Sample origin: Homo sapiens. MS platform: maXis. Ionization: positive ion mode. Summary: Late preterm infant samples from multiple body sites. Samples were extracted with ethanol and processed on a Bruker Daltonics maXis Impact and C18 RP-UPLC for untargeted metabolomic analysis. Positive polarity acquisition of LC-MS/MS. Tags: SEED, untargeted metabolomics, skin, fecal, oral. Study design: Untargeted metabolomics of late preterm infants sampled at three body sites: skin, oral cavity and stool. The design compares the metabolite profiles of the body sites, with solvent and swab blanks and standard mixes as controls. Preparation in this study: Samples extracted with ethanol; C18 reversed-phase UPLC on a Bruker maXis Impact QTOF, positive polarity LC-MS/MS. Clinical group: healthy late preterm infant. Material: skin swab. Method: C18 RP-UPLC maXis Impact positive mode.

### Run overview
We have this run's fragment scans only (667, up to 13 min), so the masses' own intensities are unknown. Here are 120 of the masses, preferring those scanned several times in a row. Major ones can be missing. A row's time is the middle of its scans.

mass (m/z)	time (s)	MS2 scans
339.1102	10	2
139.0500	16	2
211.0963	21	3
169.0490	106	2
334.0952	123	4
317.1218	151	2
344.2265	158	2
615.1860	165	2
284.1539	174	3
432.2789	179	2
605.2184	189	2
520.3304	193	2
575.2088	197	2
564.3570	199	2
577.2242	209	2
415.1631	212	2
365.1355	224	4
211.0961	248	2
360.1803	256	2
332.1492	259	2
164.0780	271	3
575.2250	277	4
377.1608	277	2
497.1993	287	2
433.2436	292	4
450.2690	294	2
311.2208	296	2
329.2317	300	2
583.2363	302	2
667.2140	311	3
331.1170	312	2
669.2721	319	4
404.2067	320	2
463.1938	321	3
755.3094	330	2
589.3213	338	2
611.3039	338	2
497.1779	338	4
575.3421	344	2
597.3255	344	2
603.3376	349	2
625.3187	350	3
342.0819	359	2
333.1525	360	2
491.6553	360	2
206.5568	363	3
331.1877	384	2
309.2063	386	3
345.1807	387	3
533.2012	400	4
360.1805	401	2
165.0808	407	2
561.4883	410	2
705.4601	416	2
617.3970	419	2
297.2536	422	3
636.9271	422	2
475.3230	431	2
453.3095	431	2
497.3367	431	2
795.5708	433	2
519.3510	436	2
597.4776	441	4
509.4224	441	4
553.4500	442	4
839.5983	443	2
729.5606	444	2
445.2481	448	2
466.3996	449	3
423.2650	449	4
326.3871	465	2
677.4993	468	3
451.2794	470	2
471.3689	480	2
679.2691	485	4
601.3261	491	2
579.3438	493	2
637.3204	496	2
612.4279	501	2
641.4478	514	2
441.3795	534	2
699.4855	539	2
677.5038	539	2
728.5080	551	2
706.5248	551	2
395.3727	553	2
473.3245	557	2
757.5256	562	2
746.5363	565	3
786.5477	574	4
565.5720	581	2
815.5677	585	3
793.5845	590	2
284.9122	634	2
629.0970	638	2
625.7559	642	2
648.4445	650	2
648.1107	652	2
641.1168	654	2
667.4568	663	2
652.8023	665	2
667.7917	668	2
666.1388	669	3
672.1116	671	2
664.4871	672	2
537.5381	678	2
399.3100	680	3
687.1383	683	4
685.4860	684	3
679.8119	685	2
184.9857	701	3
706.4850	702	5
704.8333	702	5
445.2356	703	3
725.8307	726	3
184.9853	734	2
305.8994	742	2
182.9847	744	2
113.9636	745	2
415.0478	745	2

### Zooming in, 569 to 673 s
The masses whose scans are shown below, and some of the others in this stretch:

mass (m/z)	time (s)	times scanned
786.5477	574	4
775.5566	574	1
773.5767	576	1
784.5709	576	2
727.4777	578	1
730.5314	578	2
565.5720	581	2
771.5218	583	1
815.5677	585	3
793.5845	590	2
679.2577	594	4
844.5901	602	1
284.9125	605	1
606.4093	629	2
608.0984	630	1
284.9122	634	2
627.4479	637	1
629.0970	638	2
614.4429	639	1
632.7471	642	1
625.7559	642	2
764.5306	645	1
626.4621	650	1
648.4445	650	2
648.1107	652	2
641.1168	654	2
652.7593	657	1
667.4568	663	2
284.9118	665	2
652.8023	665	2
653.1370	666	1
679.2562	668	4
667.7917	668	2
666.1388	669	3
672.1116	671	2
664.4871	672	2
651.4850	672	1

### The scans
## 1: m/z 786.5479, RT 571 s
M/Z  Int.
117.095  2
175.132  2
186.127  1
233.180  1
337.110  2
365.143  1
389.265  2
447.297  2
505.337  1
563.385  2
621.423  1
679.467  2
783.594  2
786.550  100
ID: A weak lead: PC O-36:6, C44H78NO7P, [M+Na]+. Another ion of the same compound would help confirm this.
Fragment ions: 786.550: precursor; 175.132: C9H19O3+

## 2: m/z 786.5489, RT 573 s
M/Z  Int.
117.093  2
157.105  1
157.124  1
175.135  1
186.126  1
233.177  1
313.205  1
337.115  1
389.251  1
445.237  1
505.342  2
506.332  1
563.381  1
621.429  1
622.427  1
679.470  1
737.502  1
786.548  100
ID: A weak lead: PC O-36:6, C44H78NO7P, [M+Na]+. Another ion of the same compound would help confirm this.
Fragment ions: 786.548: precursor; 233.177: C12H25O4+; 186.126: C11H17NNa+; 175.135: C9H19O3+; 157.124: C9H17O2+; 117.093: C6H13O2+

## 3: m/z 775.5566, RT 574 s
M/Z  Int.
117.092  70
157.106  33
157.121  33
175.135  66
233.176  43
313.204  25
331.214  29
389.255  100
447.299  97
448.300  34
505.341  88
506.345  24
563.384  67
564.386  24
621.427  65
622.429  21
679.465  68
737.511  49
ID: No formula scored well. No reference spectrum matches.

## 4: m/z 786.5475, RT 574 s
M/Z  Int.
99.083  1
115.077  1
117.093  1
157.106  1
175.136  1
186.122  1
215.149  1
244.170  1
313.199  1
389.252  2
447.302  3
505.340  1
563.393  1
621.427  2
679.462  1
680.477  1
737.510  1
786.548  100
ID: A weak lead: PC O-36:6, C44H78NO7P, [M+Na]+. Another ion of the same compound would help confirm this.
Fragment ions: 786.548: precursor; 117.093: C6H13O2+; 115.077: C6H11O2+

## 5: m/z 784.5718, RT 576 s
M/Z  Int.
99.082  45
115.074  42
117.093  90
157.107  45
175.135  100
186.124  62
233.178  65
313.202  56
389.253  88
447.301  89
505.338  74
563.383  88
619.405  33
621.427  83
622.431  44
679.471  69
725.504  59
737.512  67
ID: Tentatively arachidonoyl monothiophosphatidylcholine, CCCCCC=CCC=CCC=CCC=CCCCC(=O)SC(COCCCCCCCCCCCCCCCC)COP(=O)(O)OCC[N+](C)(C)C or a related isomer (C44H83NO6PS, [M]+). This scan alone may not settle the call.
Fragment ions: 725.504: C41H74O6PS+; 447.301: C27H44O3P+; 117.093: C6H13O2+; 99.082: C6H11O+
Candidates for C44H83NO6PS [M]+, with the chance of each: arachidonoyl monothiophosphatidylcholine, CCCCCC=CCC=CCC=CCC=CCCCC(=O)SC(COCCCCCCCCCCCCCCCC)COP(=O)(O)OCC[N+](C)(C)C (27%); something else (73%)

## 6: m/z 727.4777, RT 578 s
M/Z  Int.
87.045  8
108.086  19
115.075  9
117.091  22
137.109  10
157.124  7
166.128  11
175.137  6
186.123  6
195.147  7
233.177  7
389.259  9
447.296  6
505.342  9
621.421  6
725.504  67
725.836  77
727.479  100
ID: Small ions: 137.109 C8H13N2+, 87.045 C4H7O2+. No formula scored well. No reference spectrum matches.

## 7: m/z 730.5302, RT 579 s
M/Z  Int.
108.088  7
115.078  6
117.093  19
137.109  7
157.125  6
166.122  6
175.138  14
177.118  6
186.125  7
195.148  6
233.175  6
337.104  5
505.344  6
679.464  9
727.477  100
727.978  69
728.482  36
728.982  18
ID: Small ions: 137.109 C8H13N2+, 117.093 C6H13O2+. No formula scored well. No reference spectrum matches.

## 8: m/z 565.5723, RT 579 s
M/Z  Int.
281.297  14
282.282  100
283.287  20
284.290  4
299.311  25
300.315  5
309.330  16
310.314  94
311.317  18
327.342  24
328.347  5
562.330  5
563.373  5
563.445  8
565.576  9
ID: Tentatively N-[2-(hexadecanoylamino)ethyl]octadecanamide, CCCCCCCCCCCCCCCCCC(=O)NCCNC(=O)CCCCCCCCCCCCCCC or a related isomer (C36H72N2O2, [M+H]+). This scan alone may not settle the call.
Fragment ions: 310.314: C20H40NO+; 309.330: C20H41N2+; 282.282: C18H36NO+; 281.297: C18H37N2+

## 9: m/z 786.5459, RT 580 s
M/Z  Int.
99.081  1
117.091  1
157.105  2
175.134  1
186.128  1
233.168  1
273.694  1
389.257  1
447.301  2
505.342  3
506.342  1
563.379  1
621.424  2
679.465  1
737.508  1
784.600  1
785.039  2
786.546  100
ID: Probably PC O-36:6, C44H78NO7P, as [M+Na]+. Another ion of the same compound would help confirm this.
Fragment ions: 786.546: precursor; 186.128: C13H16N+; 175.134: C9H19O3+; 117.091: C6H13O2+; 99.081: C6H11O+

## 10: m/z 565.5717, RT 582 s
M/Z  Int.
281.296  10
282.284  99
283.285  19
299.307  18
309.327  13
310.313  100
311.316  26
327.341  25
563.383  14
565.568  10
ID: [M+H]+ of C36H72N2O2; probably N-[2-(hexadecanoylamino)ethyl]octadecanamide, CCCCCCCCCCCCCCCCCC(=O)NCCNC(=O)CCCCCCCCCCCCCCC or a near isomer. Likely class: Fatty Acyls.
Fragment ions: 565.568: precursor; 327.341: C20H43N2O+; 310.313: C20H40NO+; 309.327: C20H41N2+; 299.307: C18H39N2O+; 281.296: C18H37N2+

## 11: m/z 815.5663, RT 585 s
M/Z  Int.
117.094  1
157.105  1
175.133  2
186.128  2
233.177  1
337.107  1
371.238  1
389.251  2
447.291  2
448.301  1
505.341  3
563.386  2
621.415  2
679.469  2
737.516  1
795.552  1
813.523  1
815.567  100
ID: Best ion formula, uncertain: C46H81NaO8P+. Another ion of the same compound would help confirm this.
Fragment ions: 815.567: precursor; 233.177: C12H25O4+; 175.133: C9H19O3+

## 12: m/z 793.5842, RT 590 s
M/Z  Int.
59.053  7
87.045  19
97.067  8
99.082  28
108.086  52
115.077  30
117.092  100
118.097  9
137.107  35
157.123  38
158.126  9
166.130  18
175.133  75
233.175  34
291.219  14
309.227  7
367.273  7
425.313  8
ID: Small ions: 97.067 C6H9O+, 87.045 C4H7O2+. No formula scored well. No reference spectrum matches.

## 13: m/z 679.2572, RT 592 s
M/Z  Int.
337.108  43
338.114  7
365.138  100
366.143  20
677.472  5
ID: Tentative formulas, best first: C33H43O15+, score 0.25; C40H39O10+, score 0.09. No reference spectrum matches.

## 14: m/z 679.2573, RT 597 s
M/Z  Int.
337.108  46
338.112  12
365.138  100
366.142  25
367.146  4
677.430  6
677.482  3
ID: Tentative formulas, best first: C33H43O15+, score 0.25. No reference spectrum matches.

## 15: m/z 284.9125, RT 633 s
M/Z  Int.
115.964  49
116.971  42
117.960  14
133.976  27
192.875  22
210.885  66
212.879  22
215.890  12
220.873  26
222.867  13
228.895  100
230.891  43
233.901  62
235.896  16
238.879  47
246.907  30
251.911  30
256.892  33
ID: Reads as inorganic or metal-containing ion.

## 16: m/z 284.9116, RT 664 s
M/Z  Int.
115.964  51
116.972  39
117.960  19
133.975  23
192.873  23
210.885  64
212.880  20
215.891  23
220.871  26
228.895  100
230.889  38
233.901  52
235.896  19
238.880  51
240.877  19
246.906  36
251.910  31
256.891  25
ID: Reads as inorganic or metal-containing ion.

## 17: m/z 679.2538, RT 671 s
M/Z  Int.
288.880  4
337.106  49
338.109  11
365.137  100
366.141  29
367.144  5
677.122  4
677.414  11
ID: Tentative formulas, best first: C40H39O10+, score 0.22. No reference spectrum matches.

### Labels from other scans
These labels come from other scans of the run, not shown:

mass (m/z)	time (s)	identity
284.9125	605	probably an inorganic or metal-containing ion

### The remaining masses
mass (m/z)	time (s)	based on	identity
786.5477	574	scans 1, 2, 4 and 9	likely PC O-36:6, C44H78NO7P [M+Na]+
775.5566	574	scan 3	unknown
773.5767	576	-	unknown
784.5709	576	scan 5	tentatively arachidonoyl monothiophosphatidylcholine or an isomer, C44H83NO6PS [M]+
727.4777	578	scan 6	unknown
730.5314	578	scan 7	unknown
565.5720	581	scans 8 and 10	likely N-[2-(hexadecanoylamino)ethyl]octadecanamide or an isomer, C36H72N2O2 [M+H]+, usually a lab contaminant
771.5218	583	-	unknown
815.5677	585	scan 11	tentatively C46H81NaO8P+
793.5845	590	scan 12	unknown
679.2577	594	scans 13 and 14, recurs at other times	unknown (perhaps background, or a peak's tail)
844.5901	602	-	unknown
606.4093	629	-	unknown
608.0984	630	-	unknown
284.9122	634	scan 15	probably an inorganic or metal-containing ion
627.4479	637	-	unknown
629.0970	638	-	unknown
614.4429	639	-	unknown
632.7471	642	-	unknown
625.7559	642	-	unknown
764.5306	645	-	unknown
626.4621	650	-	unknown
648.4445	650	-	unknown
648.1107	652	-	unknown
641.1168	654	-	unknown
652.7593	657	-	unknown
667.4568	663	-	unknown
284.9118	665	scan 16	probably an inorganic or metal-containing ion
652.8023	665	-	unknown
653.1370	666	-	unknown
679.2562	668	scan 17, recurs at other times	unknown (perhaps background, or a peak's tail)
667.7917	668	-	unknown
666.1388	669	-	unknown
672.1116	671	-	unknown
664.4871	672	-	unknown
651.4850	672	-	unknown